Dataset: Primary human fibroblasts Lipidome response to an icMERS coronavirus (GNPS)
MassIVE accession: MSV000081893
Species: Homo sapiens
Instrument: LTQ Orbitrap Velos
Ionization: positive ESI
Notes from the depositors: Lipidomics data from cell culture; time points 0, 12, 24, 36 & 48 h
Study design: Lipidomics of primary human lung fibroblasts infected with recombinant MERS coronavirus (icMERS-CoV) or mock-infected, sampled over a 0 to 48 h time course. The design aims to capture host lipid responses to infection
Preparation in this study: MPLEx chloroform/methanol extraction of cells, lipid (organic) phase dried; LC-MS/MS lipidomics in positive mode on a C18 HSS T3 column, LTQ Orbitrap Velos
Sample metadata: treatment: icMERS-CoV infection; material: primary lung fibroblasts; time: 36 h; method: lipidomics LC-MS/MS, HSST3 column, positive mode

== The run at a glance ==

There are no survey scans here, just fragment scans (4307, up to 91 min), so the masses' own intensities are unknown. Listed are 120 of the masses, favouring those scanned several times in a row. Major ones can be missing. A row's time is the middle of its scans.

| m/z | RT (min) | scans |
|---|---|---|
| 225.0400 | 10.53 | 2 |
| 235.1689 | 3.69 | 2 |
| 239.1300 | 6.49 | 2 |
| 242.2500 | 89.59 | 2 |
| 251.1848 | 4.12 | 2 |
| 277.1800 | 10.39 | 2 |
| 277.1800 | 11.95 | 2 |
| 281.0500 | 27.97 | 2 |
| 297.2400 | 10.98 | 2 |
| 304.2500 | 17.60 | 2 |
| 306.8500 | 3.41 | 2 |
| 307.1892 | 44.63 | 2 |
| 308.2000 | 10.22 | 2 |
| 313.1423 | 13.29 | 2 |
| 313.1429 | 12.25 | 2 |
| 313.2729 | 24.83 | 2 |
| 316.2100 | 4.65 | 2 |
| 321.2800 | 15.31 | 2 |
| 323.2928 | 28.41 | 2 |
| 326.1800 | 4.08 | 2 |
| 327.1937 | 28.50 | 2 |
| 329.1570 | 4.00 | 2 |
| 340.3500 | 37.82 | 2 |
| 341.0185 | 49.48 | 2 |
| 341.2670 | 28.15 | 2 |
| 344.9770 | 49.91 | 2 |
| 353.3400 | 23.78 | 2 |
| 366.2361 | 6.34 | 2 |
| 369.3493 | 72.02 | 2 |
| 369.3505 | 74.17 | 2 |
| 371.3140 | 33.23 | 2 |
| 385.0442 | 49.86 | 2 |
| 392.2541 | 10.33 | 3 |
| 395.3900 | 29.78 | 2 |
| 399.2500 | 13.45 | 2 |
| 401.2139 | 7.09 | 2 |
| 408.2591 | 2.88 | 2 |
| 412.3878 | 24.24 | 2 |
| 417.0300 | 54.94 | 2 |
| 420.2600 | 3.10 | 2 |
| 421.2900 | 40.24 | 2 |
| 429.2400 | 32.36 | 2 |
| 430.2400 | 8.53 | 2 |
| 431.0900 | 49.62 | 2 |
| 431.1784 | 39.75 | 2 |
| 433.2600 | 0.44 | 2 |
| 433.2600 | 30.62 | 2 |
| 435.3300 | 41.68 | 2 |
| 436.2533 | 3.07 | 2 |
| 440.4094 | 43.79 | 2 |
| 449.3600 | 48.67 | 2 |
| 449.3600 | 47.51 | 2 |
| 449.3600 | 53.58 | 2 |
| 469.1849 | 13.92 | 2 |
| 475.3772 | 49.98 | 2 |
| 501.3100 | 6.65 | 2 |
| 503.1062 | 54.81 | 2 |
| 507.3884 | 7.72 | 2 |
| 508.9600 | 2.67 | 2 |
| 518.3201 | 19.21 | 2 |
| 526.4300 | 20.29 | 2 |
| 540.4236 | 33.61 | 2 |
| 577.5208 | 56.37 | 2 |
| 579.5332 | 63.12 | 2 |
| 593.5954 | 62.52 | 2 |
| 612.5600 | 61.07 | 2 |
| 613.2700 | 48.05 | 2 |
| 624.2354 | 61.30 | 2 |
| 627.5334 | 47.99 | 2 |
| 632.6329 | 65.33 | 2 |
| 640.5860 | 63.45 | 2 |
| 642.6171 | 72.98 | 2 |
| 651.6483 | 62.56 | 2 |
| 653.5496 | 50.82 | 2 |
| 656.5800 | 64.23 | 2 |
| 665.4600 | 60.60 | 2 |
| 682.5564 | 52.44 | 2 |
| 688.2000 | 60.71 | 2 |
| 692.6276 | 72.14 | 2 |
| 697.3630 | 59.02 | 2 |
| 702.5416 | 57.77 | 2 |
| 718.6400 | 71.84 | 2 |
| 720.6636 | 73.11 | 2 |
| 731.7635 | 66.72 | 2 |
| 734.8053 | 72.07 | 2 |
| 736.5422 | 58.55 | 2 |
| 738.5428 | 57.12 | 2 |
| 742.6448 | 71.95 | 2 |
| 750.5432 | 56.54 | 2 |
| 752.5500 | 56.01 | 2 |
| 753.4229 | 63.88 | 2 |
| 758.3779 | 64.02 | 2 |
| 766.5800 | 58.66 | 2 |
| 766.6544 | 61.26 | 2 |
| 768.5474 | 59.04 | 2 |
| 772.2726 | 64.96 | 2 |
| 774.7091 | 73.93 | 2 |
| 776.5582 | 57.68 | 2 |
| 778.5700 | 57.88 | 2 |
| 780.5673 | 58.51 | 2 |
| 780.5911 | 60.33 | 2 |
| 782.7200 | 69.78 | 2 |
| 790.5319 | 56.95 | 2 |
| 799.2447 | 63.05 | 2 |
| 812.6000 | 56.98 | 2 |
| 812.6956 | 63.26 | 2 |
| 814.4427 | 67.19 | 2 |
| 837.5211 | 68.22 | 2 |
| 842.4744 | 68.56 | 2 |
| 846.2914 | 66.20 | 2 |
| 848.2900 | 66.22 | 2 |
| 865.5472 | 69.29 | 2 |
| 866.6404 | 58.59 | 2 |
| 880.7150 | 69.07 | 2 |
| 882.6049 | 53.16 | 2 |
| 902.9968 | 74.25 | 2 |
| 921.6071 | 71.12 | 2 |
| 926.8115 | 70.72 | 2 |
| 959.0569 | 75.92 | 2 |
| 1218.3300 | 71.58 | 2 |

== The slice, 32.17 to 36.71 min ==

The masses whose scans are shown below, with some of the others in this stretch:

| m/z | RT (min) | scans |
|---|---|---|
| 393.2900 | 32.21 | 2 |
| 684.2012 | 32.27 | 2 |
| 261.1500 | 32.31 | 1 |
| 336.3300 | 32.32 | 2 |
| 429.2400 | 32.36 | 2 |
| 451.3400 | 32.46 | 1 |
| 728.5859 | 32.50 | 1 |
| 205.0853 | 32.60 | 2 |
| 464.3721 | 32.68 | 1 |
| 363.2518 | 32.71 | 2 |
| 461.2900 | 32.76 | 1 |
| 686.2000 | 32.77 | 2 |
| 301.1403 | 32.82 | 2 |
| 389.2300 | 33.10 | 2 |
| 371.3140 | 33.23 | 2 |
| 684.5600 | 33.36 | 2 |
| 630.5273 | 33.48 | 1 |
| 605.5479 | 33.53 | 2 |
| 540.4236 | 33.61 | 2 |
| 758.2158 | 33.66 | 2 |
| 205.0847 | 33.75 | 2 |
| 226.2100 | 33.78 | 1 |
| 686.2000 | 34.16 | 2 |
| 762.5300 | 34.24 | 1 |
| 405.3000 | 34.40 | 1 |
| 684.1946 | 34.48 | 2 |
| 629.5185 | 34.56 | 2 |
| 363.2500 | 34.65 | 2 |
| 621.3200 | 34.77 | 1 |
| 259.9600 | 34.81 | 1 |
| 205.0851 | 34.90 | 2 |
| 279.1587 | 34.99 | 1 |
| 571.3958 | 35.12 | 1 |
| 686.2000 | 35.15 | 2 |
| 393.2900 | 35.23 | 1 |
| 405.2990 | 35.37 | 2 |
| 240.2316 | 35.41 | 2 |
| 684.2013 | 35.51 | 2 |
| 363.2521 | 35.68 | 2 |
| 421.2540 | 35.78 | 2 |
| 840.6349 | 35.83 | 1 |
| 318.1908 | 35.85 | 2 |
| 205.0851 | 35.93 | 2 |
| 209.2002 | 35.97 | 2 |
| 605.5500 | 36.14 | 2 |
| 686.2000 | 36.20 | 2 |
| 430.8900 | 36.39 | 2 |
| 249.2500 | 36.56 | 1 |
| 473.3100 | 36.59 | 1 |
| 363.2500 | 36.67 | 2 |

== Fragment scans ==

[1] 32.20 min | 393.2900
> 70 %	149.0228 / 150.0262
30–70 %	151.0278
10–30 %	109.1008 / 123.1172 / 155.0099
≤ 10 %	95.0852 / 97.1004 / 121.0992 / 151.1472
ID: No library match. No formula scored well. Fragments with one fitting formula: 123.1172 C9H15+, 109.1008 C8H13+, 97.1004 C7H13+, 95.0852 C7H11+.

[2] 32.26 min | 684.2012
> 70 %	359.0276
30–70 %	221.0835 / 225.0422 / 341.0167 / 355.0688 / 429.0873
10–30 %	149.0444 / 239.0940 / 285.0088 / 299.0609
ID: Reads as siloxane background ion.

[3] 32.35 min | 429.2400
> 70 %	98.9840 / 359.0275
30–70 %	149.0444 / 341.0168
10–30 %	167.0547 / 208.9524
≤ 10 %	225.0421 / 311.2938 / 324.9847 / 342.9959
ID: Reads as siloxane background ion.

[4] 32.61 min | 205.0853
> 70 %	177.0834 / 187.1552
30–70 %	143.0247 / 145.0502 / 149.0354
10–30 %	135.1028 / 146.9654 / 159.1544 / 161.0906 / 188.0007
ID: Best ion formula, uncertain: C12H13O3+. A better scan would help confirm this. Much of the strong signal is not assigned to this ion.

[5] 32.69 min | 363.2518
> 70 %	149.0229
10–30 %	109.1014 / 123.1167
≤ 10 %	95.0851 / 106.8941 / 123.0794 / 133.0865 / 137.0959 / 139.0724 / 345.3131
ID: Likely formula C22H34O4 ([M+H]+, ion C22H35O4+). Likely class: Benzene and substituted derivatives.
Annotated peaks:
  95.0851 = C7H11+
  109.1014 = C8H13+
  123.0794 = C8H11O+
  123.1167 = C9H15+
  137.0959 = C9H13O+
  149.0229 = C8H5O3+

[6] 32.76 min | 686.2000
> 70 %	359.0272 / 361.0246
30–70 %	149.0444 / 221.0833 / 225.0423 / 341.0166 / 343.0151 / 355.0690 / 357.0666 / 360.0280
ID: Reads as siloxane background ion.

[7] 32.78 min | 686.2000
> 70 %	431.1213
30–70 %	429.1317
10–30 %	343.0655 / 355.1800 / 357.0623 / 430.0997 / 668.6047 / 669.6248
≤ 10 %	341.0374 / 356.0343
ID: Reads as siloxane background ion. A better scan would help confirm this.

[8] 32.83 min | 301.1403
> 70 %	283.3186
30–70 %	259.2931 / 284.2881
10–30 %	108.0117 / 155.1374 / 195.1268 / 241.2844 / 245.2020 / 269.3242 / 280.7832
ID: Composition C16H22NaO4+; not identified further. Another ion of the same compound would help confirm this.

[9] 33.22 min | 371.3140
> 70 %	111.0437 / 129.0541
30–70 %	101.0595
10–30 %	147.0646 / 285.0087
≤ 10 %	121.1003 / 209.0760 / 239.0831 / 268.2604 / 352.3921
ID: [M+H]+ of C22H42O4; best candidate, uncertain: Di(2-ethylhexyl) adipate, CCCCC(CC)COC(=O)CCCCC(=O)OCC(CC)CCCC. Likely class: Fatty Acyls.
Candidates for C22H42O4 [M+H]+, with the chance of each:
  Di(2-ethylhexyl) adipate, CCCCC(CC)COC(=O)CCCCC(=O)OCC(CC)CCCC (0.64)
  Dioctyl adipate, CCCCCCCCOC(=O)CCCCC(=O)OCCCCCCCC (0.11)
  not listed (0.25)
Annotated peaks:
  101.0595 = C5H9O2+
  111.0437 = C6H7O2+
  121.1003 = C9H13+
  129.0541 = C6H9O3+
  147.0646 = C6H11O4+

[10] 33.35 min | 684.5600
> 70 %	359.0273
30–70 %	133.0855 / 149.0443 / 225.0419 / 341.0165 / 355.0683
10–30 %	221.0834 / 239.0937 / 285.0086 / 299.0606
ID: Reads as siloxane background ion.

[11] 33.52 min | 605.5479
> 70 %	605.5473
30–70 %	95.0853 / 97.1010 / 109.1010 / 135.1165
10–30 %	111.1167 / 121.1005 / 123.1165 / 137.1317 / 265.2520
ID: Likely formula C39H74O5 ([M+H-H2O]+, ion C39H73O4+). Likely class: Glycerolipids.
Annotated peaks:
  95.0853 = C7H11+
  97.1010 = C7H13+
  109.1010 = C8H13+
  111.1167 = C8H15+
  121.1005 = C9H13+
  123.1165 = C9H15+
  135.1165 = C10H15+
  137.1317 = C10H17+
  265.2520 = C18H33O+
  605.5473 = C39H73O4+ (precursor)

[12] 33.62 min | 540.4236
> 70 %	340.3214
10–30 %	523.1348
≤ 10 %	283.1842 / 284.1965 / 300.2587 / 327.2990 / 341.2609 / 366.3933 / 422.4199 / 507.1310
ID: Best ion formula, uncertain: C31H58NO6+.
Annotated peaks:
  340.3214 = C21H42NO2+

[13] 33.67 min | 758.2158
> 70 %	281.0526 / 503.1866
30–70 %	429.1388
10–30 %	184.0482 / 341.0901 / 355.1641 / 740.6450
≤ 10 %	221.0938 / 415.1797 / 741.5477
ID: Reads as siloxane background ion. A better scan would help confirm this.

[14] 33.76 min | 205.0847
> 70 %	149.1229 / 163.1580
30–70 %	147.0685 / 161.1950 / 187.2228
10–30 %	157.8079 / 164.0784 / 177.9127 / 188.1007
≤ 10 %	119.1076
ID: Best ion formula, uncertain: C12H13O3+. A better scan would help confirm this. Much of the strong signal is not assigned to this ion.

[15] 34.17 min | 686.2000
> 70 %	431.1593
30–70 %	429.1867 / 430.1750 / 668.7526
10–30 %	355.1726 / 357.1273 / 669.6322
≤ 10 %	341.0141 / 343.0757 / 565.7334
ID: Reads as siloxane background ion. A better scan would help confirm this.

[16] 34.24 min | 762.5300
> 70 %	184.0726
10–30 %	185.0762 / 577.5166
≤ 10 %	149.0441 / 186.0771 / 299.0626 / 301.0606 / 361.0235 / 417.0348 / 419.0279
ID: Likely formula C40H76NO10P ([M+H]+, ion C40H77NO10P+). Likely class: Glycerophospholipids.
Annotated peaks:
  184.0726 = C5H15NO4P+
  577.5166 = C37H69O4+

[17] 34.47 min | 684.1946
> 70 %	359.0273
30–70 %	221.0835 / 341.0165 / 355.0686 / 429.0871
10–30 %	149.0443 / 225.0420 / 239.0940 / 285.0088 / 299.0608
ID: Reads as siloxane background ion.

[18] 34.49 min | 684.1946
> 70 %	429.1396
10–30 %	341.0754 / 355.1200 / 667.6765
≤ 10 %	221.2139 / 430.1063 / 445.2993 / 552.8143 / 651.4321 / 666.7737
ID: Reads as siloxane background ion. A better scan would help confirm this.

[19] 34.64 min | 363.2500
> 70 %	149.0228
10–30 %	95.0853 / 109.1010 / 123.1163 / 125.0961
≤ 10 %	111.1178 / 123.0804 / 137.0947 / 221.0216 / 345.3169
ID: Likely formula C22H34O4 ([M+H]+, ion C22H35O4+). Likely class: Benzene and substituted derivatives.
Annotated peaks:
  95.0853 = C7H11+
  109.1010 = C8H13+
  111.1178 = C8H15+
  123.0804 = C8H11O+
  123.1163 = C9H15+
  125.0961 = C8H13O+
  137.0947 = C9H13O+
  149.0228 = C8H5O3+

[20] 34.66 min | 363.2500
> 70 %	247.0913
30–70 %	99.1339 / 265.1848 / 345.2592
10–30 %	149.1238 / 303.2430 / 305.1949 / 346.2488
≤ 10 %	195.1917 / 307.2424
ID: Composition C22H35O4+; not identified further. A better scan would help confirm this. Much of the strong signal is not assigned to this ion.

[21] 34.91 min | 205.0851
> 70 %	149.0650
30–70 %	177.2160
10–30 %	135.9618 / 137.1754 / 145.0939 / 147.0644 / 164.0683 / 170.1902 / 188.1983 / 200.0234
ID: Best ion formula, uncertain: C12H13O3+. A better scan would help confirm this. Much of the strong signal is not assigned to this ion.

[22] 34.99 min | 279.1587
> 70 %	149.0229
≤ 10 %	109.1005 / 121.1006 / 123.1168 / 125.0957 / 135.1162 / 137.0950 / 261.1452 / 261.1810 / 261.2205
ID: C16H22O4, seen as [M+H]+. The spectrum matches Dibutyl phthalate, CCCCOC(=O)c1ccccc1C(=O)OCCCC (MSI level 2). Stereochemistry is not determined. Compound class: Benzene and substituted derivatives.
Annotated peaks:
  109.1005 = C8H13+
  121.1006 = C9H13+
  123.1168 = C9H15+
  125.0957 = C8H13O+
  135.1162 = C10H15+
  137.0950 = C9H13O+
  149.0229 = C8H5O3+

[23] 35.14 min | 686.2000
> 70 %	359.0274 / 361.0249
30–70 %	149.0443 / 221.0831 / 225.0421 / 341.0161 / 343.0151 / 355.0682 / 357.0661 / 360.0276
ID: Reads as siloxane background ion.

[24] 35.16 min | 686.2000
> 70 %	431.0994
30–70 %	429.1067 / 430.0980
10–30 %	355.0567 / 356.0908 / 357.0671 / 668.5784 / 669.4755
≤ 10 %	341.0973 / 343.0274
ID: Reads as siloxane background ion. A better scan would help confirm this.

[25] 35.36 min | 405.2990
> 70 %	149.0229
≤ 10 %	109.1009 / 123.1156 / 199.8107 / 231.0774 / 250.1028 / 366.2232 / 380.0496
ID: Best ion formula, uncertain: C25H41O4+. Likely class: Benzene and substituted derivatives.
Annotated peaks:
  109.1009 = C8H13+
  123.1156 = C9H15+
  149.0229 = C8H5O3+

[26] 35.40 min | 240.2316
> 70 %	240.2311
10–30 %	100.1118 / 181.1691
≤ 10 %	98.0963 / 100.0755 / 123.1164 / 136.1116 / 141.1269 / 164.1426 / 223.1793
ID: Best ion formula, uncertain: C15H30NO+.

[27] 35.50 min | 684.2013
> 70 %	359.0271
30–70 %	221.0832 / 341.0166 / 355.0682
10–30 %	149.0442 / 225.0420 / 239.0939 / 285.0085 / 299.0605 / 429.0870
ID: Reads as siloxane background ion.

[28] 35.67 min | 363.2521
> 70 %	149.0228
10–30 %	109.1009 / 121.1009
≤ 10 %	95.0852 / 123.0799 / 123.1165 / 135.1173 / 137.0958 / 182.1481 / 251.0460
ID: Likely formula C22H34O4 ([M+H]+, ion C22H35O4+). Likely class: Benzene and substituted derivatives.
Annotated peaks:
  95.0852 = C7H11+
  109.1009 = C8H13+
  121.1009 = C9H13+
  123.0799 = C8H11O+
  123.1165 = C9H15+
  135.1173 = C10H15+
  137.0958 = C9H13O+
  149.0228 = C8H5O3+

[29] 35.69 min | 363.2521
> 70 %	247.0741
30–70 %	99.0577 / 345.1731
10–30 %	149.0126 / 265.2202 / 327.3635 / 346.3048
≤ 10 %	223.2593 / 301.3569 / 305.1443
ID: Composition C22H35O4+; not identified further. A better scan would help confirm this. Much of the strong signal is not assigned to this ion.

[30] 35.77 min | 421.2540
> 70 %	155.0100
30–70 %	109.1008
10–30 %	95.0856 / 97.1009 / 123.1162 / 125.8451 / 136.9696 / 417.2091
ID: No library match. No formula scored well. Fragments with one fitting formula: 109.1008 C8H13+, 97.1009 C7H13+, 95.0856 C7H11+.

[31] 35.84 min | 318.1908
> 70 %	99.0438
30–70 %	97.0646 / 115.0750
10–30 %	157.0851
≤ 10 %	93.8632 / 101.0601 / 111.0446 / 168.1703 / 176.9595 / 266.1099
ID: Likely formula C15H24O6 ([M+NH4]+, ion C15H28NO6+).
Annotated peaks:
  97.0646 = C6H9O+
  99.0438 = C5H7O2+
  101.0601 = C5H9O2+
  111.0446 = C6H7O2+
  115.0750 = C6H11O2+
  157.0851 = C8H13O3+

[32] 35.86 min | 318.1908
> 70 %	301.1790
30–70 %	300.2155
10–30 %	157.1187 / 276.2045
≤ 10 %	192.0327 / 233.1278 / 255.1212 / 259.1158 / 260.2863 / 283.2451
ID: Composition C15H28NO6+; not identified further. A better scan would help confirm this. Much of the strong signal is not assigned to this ion.

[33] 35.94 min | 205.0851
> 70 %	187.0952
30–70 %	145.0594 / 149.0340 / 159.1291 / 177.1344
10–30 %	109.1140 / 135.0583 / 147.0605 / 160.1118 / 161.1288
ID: Composition C12H13O3+; not identified further. A better scan would help confirm this. Much of the strong signal is not assigned to this ion.

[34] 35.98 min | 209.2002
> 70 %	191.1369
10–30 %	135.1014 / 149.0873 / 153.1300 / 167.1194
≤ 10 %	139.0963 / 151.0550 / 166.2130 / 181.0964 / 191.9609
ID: Composition C13H25N2+; not identified further. A better scan would help confirm this. Much of the strong signal is not assigned to this ion.

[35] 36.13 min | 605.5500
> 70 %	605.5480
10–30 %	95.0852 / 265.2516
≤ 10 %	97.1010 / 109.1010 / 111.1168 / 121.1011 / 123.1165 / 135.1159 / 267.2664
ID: Likely formula C39H74O5 ([M+H-H2O]+, ion C39H73O4+). Likely class: Glycerolipids.
Annotated peaks:
  95.0852 = C7H11+
  97.1010 = C7H13+
  109.1010 = C8H13+
  111.1168 = C8H15+
  121.1011 = C9H13+
  123.1165 = C9H15+
  135.1159 = C10H15+
  265.2516 = C18H33O+
  267.2664 = C18H35O+
  605.5480 = C39H73O4+ (precursor)

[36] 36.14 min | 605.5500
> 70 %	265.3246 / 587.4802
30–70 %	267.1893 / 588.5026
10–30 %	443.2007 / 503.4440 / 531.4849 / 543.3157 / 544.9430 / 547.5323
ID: Composition C39H73O4+; not identified further. A better scan would help confirm this.

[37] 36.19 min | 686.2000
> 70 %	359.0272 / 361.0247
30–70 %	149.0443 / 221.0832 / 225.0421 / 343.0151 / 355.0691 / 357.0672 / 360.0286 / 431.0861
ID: Reads as siloxane background ion.

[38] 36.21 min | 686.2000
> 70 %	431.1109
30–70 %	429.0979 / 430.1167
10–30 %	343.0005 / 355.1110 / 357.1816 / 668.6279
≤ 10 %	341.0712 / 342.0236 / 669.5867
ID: Reads as siloxane background ion. A better scan would help confirm this.

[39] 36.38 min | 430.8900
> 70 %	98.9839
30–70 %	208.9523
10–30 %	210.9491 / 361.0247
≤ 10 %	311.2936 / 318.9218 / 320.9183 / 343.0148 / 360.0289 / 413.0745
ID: Reads as inorganic or metal-containing ion.

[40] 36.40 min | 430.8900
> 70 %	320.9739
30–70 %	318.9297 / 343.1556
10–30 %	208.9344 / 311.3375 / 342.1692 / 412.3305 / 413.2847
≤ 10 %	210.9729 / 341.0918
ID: Reads as inorganic or metal-containing ion. A better scan would help confirm this.

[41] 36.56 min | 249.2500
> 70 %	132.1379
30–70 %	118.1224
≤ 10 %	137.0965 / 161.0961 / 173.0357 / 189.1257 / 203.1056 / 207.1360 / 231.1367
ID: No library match. No formula scored well.

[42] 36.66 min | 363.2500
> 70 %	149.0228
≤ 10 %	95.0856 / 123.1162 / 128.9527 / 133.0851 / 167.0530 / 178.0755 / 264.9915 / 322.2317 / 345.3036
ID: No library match. Tentative formulas, best first: C22H35O4+, score 0.10. Fragments with one fitting formula: 95.0856 C7H11+.

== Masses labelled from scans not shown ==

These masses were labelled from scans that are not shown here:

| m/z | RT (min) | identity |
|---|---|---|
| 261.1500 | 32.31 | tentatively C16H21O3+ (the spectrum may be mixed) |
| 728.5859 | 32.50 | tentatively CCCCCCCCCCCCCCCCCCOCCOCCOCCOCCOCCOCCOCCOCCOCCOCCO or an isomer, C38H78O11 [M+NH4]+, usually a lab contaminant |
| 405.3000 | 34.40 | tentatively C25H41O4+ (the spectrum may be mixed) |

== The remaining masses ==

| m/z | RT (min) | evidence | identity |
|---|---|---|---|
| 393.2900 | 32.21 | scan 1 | no label |
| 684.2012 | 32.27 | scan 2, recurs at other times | probably a siloxane background ion (perhaps background, or a peak's tail) |
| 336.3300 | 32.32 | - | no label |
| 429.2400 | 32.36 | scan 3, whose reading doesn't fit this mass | no label |
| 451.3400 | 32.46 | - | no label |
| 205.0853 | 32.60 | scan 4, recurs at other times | tentatively C12H13O3+ (the spectrum may be mixed) (perhaps background, or a peak's tail) |
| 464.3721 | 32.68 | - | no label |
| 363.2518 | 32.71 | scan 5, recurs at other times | probably C22H34O4 [M+H]+ (perhaps background, or a peak's tail) |
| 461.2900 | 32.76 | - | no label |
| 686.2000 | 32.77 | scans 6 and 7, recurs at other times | probably a siloxane background ion (perhaps background, or a peak's tail) |
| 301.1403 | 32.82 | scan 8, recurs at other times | probably C16H22NaO4+ (perhaps background, or a peak's tail) |
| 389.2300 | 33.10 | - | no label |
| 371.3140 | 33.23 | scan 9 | tentatively Di(2-ethylhexyl) adipate, C22H42O4 [M+H]+, usually a lab contaminant |
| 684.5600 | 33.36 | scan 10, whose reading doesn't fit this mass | no label |
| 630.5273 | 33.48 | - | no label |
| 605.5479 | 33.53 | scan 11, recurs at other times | probably C39H74O5 [M+H-H2O]+ (perhaps background, or a peak's tail) |
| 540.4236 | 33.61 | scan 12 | tentatively C31H58NO6+ |
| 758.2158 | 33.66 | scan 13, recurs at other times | probably a siloxane background ion (perhaps background, or a peak's tail) |
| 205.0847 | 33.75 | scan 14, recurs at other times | tentatively C12H13O3+ (the spectrum may be mixed) (perhaps background, or a peak's tail) |
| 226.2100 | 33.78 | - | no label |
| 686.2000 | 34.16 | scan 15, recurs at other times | probably a siloxane background ion (perhaps background, or a peak's tail) |
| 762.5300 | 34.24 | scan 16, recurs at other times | probably C40H76NO10P [M+H]+ (perhaps background, or a peak's tail) |
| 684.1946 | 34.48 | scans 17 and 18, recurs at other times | probably a siloxane background ion (perhaps background, or a peak's tail) |
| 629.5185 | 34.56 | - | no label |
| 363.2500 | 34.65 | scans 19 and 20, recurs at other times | probably C22H34O4 [M+H]+ (perhaps background, or a peak's tail) |
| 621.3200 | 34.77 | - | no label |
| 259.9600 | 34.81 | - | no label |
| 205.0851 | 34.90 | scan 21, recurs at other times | tentatively C12H13O3+ (the spectrum may be mixed) (perhaps background, or a peak's tail) |
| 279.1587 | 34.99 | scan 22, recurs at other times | putatively Dibutyl phthalate or an isomer, C16H22O4 [M+H]+, usually a lab contaminant (perhaps background, or a peak's tail) |
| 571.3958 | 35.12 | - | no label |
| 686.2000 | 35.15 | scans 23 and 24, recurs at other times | probably a siloxane background ion (perhaps background, or a peak's tail) |
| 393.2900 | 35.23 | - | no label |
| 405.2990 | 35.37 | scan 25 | tentatively C25H41O4+ |
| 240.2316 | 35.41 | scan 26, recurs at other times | tentatively C15H30NO+ (perhaps background, or a peak's tail) |
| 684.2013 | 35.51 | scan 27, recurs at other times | probably a siloxane background ion (perhaps background, or a peak's tail) |
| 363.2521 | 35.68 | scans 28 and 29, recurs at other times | probably C22H34O4 [M+H]+ (perhaps background, or a peak's tail) |
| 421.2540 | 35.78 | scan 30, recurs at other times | no label (perhaps background, or a peak's tail) |
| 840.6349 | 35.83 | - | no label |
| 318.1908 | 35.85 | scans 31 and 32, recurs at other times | probably C15H24O6 [M+NH4]+ (perhaps background, or a peak's tail) |
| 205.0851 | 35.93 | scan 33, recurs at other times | probably C12H13O3+ (the spectrum may be mixed) (perhaps background, or a peak's tail) |
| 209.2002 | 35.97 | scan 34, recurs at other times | probably C13H25N2+ (the spectrum may be mixed) (perhaps background, or a peak's tail) |
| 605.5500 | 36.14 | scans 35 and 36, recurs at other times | probably C39H74O5 [M+H-H2O]+ (perhaps background, or a peak's tail) |
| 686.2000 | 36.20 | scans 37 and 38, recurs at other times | probably a siloxane background ion (perhaps background, or a peak's tail) |
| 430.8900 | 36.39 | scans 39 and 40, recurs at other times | probably an inorganic or metal-containing ion (perhaps background, or a peak's tail) |
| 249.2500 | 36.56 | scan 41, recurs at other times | no label (perhaps background, or a peak's tail) |
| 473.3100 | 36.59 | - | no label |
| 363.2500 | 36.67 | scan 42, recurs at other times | no label (perhaps background, or a peak's tail) |